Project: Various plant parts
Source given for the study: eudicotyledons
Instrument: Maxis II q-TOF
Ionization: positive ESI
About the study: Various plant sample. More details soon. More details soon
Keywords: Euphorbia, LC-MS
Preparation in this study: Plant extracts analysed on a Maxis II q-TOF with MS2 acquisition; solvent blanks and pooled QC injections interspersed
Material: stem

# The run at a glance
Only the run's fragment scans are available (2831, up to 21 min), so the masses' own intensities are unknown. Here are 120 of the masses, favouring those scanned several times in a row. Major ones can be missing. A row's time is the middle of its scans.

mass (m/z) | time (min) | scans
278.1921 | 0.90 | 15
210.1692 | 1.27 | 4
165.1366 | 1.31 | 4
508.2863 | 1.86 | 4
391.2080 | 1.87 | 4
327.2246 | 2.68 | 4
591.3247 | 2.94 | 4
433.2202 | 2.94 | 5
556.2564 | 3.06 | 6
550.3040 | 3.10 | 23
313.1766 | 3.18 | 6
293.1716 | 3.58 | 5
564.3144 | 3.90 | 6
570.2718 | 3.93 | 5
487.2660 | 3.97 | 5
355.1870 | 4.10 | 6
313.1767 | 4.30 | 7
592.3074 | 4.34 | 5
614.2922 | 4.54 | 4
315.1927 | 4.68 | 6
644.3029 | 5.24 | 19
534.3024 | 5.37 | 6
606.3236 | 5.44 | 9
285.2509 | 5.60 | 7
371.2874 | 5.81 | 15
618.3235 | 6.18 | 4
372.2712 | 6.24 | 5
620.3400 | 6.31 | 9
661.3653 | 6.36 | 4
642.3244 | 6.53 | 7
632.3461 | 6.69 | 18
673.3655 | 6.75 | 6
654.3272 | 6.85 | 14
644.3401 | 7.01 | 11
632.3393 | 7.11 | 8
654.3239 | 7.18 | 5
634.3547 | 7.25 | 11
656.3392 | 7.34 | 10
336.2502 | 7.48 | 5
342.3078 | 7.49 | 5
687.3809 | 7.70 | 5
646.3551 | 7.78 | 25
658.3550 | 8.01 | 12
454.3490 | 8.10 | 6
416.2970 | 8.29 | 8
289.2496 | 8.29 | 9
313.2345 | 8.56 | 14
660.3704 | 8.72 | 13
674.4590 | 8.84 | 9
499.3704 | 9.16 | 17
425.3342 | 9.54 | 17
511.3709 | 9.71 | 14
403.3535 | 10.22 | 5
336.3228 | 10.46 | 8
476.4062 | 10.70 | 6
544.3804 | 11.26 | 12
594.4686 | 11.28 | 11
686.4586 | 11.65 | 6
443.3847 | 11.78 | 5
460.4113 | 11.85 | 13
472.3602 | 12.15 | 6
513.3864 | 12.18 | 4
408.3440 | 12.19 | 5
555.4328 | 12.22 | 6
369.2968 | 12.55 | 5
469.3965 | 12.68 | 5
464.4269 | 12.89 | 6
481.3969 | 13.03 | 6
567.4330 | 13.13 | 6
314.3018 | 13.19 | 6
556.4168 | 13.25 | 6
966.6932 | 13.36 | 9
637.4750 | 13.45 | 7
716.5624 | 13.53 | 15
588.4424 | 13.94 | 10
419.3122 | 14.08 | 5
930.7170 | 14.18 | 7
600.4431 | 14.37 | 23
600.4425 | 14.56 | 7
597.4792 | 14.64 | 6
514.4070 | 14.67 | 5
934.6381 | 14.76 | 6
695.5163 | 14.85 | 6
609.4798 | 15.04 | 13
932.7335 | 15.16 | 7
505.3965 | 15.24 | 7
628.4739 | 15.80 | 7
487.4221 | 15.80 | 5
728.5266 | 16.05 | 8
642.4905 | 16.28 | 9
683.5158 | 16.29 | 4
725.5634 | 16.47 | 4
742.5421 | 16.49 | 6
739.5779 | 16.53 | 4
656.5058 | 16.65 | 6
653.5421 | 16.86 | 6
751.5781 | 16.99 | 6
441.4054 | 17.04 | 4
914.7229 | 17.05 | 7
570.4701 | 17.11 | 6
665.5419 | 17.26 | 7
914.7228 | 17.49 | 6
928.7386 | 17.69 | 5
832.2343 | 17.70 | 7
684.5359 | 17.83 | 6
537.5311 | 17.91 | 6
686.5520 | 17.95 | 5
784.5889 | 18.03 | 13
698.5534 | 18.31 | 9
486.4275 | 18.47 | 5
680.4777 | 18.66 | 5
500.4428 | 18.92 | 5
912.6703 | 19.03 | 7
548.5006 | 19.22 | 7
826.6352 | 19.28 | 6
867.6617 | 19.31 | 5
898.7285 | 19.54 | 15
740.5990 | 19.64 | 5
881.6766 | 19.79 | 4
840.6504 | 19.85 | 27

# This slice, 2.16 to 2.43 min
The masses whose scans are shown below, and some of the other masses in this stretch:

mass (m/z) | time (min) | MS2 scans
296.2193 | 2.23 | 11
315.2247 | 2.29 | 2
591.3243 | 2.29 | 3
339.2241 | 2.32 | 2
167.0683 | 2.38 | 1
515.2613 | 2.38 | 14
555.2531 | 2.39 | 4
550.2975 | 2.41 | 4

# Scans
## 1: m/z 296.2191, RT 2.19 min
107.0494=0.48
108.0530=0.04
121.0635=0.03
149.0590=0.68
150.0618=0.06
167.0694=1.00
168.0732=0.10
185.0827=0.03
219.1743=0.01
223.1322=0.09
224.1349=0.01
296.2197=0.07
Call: Tentative composition C17H30NO3+. Estimated probability 0.73.
Assigned peaks:
  107.0494 C7H7O+
  149.0590 C9H9O2+
  167.0694 C9H11O3+
  223.1322 C13H19O3+
  296.2197 C17H30NO3+ precursor

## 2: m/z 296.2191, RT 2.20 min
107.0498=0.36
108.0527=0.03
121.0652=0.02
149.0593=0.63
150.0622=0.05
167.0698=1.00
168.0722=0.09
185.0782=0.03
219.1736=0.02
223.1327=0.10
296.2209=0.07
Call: Tentative composition C17H30NO3+. Estimated probability 0.73.
Assigned peaks:
  107.0498 C7H7O+
  149.0593 C9H9O2+
  167.0698 C9H11O3+
  223.1327 C13H19O3+
  296.2209 C17H30NO3+ precursor

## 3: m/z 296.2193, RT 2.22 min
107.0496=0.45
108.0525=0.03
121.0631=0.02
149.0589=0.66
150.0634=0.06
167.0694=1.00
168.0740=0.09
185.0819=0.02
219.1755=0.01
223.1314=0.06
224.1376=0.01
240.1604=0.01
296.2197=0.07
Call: Tentative composition C17H30NO3+. Estimated probability 0.73.
Assigned peaks:
  107.0496 C7H7O+
  149.0589 C9H9O2+
  167.0694 C9H11O3+
  223.1314 C13H19O3+
  296.2197 C17H30NO3+ precursor

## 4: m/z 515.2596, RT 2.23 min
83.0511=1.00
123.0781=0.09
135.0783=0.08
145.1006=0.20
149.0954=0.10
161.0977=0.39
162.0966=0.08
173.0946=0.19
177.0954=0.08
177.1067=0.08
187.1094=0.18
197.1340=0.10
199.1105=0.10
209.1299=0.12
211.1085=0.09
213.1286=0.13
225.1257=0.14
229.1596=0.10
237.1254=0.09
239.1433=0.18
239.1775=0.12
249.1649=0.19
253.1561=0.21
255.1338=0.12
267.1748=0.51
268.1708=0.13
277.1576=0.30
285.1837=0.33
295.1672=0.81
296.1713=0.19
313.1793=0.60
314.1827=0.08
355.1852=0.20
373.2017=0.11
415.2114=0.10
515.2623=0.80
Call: Tentative composition C29H39O8+. Estimated probability 0.80. Likely class: Prenol lipids.
Assigned peaks:
  135.0783 C9H11O+
  145.1006 C11H13+
  149.0954 C10H13O+
  161.0977 C11H13O+
  173.0946 C12H13O+
  187.1094 C13H15O+
  197.1340 C15H17+
  199.1105 C14H15O+
  209.1299 C16H17+
  213.1286 C15H17O+
  225.1257 C16H17O+
  229.1596 C16H21O+
  237.1254 C17H17O+
  239.1433 C17H19O+
  239.1775 C18H23+
  249.1649 C19H21+
  253.1561 C18H21O+
  267.1748 C19H23O+
  277.1576 C20H21O+
  285.1837 C19H25O2+
  295.1672 C20H23O2+
  313.1793 C20H25O3+
  373.2017 C22H29O5+
  415.2114 C24H31O6+
  515.2623 C29H39O8+ precursor

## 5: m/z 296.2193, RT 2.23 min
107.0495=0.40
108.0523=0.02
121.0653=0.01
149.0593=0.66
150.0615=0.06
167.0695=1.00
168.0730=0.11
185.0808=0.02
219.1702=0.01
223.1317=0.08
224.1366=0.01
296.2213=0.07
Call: Tentative composition C17H30NO3+. Estimated probability 0.73.
Assigned peaks:
  107.0495 C7H7O+
  149.0593 C9H9O2+
  167.0695 C9H11O3+
  223.1317 C13H19O3+
  296.2213 C17H30NO3+ precursor

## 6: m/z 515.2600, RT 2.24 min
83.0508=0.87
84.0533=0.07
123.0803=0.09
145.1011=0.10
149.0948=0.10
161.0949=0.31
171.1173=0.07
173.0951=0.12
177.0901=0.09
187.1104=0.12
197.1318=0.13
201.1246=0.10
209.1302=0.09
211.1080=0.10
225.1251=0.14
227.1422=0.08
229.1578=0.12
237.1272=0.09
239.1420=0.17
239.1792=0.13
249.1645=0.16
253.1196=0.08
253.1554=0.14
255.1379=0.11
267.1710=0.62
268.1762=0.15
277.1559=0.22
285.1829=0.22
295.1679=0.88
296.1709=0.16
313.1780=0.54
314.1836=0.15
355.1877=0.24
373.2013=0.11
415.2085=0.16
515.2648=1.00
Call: Tentative composition C29H39O8+. Estimated probability 0.80. Likely class: Prenol lipids.
Assigned peaks:
  83.0508 C5H7O+
  123.0803 C8H11O+
  145.1011 C11H13+
  149.0948 C10H13O+
  161.0949 C11H13O+
  171.1173 C13H15+
  173.0951 C12H13O+
  177.0901 C11H13O2+
  187.1104 C13H15O+
  197.1318 C15H17+
  201.1246 C14H17O+
  209.1302 C16H17+
  225.1251 C16H17O+
  227.1422 C16H19O+
  229.1578 C16H21O+
  237.1272 C17H17O+
  239.1420 C17H19O+
  239.1792 C18H23+
  249.1645 C19H21+
  253.1196 C17H17O2+
  253.1554 C18H21O+
  255.1379 C17H19O2+
  267.1710 C19H23O+
  277.1559 C20H21O+
  285.1829 C19H25O2+
  295.1679 C20H23O2+
  313.1780 C20H25O3+
  355.1877 C22H27O4+
  373.2013 C22H29O5+
  415.2085 C24H31O6+
  515.2648 C29H39O8+ precursor

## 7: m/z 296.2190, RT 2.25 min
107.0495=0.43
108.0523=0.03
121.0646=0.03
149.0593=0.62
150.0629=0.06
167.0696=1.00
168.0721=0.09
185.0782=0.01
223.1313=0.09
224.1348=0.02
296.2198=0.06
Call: Tentative composition C17H30NO3+. Estimated probability 0.73.
Assigned peaks:
  107.0495 C7H7O+
  149.0593 C9H9O2+
  167.0696 C9H11O3+
  223.1313 C13H19O3+
  296.2198 C17H30NO3+ precursor

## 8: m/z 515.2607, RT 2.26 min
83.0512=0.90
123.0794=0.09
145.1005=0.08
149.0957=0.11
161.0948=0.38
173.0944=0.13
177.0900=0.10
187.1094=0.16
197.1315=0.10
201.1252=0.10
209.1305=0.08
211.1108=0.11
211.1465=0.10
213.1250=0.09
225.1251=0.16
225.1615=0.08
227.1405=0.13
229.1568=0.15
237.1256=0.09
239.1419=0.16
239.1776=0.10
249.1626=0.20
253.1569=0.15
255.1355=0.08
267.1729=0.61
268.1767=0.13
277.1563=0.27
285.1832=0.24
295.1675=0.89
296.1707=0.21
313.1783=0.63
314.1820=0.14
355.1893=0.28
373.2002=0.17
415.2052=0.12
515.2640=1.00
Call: Tentative composition C29H39O8+. Estimated probability 0.80. Likely class: Prenol lipids.
Assigned peaks:
  123.0794 C8H11O+
  145.1005 C11H13+
  149.0957 C10H13O+
  161.0948 C11H13O+
  173.0944 C12H13O+
  177.0900 C11H13O2+
  187.1094 C13H15O+
  197.1315 C15H17+
  201.1252 C14H17O+
  209.1305 C16H17+
  211.1108 C15H15O+
  211.1465 C16H19+
  213.1250 C15H17O+
  225.1251 C16H17O+
  225.1615 C17H21+
  227.1405 C16H19O+
  229.1568 C16H21O+
  237.1256 C17H17O+
  239.1419 C17H19O+
  239.1776 C18H23+
  249.1626 C19H21+
  253.1569 C18H21O+
  255.1355 C17H19O2+
  267.1729 C19H23O+
  277.1563 C20H21O+
  285.1832 C19H25O2+
  295.1675 C20H23O2+
  313.1783 C20H25O3+
  355.1893 C22H27O4+
  373.2002 C22H29O5+
  515.2640 C29H39O8+ precursor

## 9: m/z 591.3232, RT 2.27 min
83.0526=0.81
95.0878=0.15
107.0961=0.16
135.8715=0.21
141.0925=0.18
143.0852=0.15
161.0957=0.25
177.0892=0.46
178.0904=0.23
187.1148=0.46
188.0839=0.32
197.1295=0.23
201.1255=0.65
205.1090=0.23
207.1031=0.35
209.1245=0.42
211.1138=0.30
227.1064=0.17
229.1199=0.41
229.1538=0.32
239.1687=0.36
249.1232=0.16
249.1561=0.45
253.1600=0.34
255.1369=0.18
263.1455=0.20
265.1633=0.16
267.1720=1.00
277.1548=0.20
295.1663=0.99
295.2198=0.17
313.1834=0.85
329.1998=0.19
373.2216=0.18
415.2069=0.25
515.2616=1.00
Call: Tentative composition C31H47N2O9+. This ion alone may not settle the call. Estimated probability 0.77.
Assigned peaks:
  141.0925 C8H13O2+
  143.0852 C11H11+
  161.0957 C11H13O+
  177.0892 C11H13O2+
  197.1295 C10H17N2O2+
  201.1255 C14H17O+
  207.1031 C12H15O3+
  211.1138 C15H15O+
  227.1064 C15H15O2+
  229.1538 C11H21N2O3+
  249.1232 C13H17N2O3+
  253.1600 C18H21O+
  255.1369 C17H19O2+
  265.1633 C12H25O6+
  313.1834 C13H29O8+
  515.2616 C29H39O8+

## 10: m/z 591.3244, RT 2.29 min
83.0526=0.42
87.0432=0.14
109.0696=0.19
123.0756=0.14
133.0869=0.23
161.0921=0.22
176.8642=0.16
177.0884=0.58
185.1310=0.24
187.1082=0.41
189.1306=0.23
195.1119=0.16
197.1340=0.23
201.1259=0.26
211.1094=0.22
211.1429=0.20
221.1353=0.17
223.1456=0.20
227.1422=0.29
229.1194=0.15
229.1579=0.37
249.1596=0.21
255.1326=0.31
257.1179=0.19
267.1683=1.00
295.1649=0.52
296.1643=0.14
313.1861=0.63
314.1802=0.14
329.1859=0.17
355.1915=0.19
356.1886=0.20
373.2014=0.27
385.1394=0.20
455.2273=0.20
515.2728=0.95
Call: Tentative composition C31H47N2O9+. This ion alone may not settle the call. Estimated probability 0.77.
Assigned peaks:
  87.0432 C4H7O2+
  123.0756 C3H11N2O3+
  161.0921 C6H13N2O3+
  177.0884 C6H13N2O4+
  185.1310 C14H17+
  187.1082 C8H15N2O3+
  195.1119 C10H15N2O2+
  197.1340 C15H17+
  201.1259 C14H17O+
  211.1429 C11H19N2O2+
  221.1353 C10H21O5+
  227.1422 C16H19O+
  229.1579 C16H21O+
  249.1596 C14H21N2O2+
  255.1326 C12H19N2O4+
  257.1179 C16H17O3+
  267.1683 C14H23N2O3+
  295.1649 C15H23N2O4+
  296.1643 C19H22NO2+
  313.1861 C13H29O8+
  314.1802 C12H28NO8+
  329.1859 C19H25N2O3+
  373.2014 C22H29O5+
  455.2273 C23H35O9+
  515.2728 C28H39N2O7+

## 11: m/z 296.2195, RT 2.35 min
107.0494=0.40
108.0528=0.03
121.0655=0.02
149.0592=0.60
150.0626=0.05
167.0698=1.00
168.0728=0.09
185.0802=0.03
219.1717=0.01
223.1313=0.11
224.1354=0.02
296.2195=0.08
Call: Tentative composition C17H30NO3+. Estimated probability 0.73.
Assigned peaks:
  107.0494 C7H7O+
  149.0592 C9H9O2+
  167.0698 C9H11O3+
  223.1313 C13H19O3+
  296.2195 C17H30NO3+ precursor

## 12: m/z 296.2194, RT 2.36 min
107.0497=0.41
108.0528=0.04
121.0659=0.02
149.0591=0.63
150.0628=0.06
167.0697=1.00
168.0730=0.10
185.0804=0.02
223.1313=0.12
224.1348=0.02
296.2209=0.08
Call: Tentative composition C17H30NO3+. Estimated probability 0.73.
Assigned peaks:
  107.0497 C7H7O+
  149.0591 C9H9O2+
  167.0697 C9H11O3+
  223.1313 C13H19O3+
  296.2209 C17H30NO3+ precursor

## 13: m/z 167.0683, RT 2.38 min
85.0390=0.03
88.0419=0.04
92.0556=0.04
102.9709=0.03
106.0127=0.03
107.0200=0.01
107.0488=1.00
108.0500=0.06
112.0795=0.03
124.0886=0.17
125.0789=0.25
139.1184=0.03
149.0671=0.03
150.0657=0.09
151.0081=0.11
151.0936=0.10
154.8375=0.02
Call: Tentative composition C9H11O3+. This scan alone may not settle the call. Estimated probability 0.65.
Ranked candidates for C9H10O3 [M+H]+:
  11% 3-(2-hydroxyphenyl)propanoate, O=C(O)CCc1ccccc1O
  5% 3-(4-hydroxyphenyl)propionic acid, O=C(O)CCc1ccc(O)cc1
  84% other
Assigned peaks:
  107.0488 C7H7O+

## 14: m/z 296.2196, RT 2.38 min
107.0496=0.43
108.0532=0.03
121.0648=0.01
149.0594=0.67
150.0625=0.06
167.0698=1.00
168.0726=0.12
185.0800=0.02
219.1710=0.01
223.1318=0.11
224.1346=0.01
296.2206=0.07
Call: Tentative composition C17H30NO3+. Estimated probability 0.73.
Assigned peaks:
  107.0496 C7H7O+
  149.0594 C9H9O2+
  167.0698 C9H11O3+
  223.1318 C13H19O3+
  296.2206 C17H30NO3+ precursor

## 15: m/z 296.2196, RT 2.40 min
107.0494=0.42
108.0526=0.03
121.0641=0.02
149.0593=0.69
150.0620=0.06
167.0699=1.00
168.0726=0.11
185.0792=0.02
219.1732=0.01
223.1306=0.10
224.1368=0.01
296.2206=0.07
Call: Tentative composition C17H30NO3+. Estimated probability 0.73.
Assigned peaks:
  107.0494 C7H7O+
  149.0593 C9H9O2+
  167.0699 C9H11O3+
  223.1306 C13H19O3+
  296.2206 C17H30NO3+ precursor

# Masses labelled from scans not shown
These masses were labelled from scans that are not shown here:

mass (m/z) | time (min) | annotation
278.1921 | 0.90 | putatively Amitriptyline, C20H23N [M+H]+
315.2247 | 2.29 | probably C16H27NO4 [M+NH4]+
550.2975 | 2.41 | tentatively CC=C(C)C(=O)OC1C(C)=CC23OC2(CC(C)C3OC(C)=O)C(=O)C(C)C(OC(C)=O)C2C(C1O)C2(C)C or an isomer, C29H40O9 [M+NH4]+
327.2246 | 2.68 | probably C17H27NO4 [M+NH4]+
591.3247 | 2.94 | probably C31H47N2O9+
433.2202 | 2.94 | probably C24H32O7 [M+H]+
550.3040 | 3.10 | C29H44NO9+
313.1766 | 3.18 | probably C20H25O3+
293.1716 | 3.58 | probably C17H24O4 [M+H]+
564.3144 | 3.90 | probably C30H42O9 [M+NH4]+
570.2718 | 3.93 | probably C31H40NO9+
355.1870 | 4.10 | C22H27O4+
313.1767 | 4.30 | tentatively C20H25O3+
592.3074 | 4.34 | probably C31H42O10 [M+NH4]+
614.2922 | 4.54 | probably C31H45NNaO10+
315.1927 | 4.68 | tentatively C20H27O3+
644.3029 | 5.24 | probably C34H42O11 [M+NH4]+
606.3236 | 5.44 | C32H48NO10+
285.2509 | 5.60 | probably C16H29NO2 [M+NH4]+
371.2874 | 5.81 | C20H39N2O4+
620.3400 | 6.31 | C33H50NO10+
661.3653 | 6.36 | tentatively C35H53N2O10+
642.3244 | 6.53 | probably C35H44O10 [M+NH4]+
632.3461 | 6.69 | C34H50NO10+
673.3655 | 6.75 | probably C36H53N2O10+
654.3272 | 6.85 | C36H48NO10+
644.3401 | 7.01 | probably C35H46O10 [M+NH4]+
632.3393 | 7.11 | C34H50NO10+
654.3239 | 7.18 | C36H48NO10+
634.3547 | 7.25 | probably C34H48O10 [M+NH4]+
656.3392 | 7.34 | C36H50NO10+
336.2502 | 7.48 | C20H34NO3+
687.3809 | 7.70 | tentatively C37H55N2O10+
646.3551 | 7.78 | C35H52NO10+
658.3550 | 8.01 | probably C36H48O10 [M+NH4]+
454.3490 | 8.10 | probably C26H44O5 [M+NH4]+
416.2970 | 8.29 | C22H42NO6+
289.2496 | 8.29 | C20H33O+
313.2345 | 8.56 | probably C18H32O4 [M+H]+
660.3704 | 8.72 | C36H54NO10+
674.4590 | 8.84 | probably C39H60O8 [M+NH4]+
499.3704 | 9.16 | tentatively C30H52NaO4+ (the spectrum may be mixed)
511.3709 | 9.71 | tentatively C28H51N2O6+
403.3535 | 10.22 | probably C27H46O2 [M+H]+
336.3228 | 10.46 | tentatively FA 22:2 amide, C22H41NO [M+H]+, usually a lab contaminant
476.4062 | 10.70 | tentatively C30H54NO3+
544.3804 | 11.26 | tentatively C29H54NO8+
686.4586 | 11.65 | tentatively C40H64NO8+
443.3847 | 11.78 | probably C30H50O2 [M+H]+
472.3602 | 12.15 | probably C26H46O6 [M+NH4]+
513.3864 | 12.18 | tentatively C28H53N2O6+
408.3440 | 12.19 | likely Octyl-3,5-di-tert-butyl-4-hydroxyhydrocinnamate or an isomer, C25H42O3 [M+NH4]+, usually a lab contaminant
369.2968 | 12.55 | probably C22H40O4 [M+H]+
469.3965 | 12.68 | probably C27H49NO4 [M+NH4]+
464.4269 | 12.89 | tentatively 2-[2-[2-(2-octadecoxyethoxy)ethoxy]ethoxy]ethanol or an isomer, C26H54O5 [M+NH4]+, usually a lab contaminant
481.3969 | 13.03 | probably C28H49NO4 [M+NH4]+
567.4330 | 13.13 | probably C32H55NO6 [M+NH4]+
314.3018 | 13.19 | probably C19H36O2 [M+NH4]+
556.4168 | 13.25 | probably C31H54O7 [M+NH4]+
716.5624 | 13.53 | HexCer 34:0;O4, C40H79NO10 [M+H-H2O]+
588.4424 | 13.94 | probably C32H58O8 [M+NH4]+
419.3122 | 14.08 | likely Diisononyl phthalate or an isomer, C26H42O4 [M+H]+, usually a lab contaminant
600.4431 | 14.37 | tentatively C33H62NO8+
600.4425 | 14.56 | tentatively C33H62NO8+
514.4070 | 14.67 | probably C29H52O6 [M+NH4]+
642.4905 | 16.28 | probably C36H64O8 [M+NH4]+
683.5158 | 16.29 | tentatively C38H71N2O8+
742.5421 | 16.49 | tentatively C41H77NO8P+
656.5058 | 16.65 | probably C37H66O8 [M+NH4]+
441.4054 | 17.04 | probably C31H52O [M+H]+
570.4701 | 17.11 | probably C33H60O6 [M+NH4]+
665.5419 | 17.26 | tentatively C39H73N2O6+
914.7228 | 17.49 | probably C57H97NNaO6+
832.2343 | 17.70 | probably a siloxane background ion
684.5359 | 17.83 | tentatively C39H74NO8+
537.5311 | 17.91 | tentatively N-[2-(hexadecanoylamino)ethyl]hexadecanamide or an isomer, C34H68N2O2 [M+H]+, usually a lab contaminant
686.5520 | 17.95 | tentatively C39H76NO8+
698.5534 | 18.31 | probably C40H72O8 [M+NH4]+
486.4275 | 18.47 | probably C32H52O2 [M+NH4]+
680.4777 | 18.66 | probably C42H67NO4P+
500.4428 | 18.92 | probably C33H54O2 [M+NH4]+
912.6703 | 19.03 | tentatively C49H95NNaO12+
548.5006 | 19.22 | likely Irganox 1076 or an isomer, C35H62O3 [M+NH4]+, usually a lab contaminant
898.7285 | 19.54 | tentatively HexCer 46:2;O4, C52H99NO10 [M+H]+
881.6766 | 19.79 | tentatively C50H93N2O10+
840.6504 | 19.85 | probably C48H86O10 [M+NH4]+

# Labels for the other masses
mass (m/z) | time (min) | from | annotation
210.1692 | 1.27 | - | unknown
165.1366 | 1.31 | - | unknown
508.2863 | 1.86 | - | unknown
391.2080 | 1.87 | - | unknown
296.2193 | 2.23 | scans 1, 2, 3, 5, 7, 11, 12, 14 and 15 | tentatively C17H30NO3+
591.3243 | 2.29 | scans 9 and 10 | tentatively C31H47N2O9+
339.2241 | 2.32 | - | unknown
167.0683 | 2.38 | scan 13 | tentatively C9H11O3+
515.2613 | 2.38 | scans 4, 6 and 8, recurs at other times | tentatively C29H39O8+ (perhaps background, or a peak's tail)
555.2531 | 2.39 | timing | probably [M+Na]+ of the molecule that gives 550.2975 (C29H40O9)
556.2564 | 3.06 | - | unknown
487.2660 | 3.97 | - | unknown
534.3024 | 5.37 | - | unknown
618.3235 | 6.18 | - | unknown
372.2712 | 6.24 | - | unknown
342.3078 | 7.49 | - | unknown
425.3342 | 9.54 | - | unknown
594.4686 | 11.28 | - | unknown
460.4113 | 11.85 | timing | probably [M+NH4]+ of the molecule that gives 443.3847 (C30H50O2)
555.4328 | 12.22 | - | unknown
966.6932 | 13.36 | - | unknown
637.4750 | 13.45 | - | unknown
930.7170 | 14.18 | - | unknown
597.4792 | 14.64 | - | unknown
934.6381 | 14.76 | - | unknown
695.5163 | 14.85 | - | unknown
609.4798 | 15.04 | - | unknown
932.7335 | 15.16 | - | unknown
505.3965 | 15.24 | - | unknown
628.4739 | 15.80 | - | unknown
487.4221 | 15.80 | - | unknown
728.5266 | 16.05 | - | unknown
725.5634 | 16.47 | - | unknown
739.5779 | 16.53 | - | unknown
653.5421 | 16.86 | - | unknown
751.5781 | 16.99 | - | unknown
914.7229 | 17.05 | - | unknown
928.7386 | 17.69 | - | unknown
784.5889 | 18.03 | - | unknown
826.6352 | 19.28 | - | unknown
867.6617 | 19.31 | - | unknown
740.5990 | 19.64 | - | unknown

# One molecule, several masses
- At 2.41 min, 2 masses probably come from one molecule, tentatively CC=C(C)C(=O)OC1C(C)=CC23OC2(CC(C)C3OC(C)=O)C(=O)C(C)C(OC(C)=O)C2C(C1O)C2(C)C or an isomer (C29H40O9): 550.2975 [M+NH4]+ and 555.2531 [M+Na]+.
- At 11.78 min, 2 masses probably come from one molecule, C30H50O2: 443.3847 [M+H]+ and 460.4113 [M+NH4]+.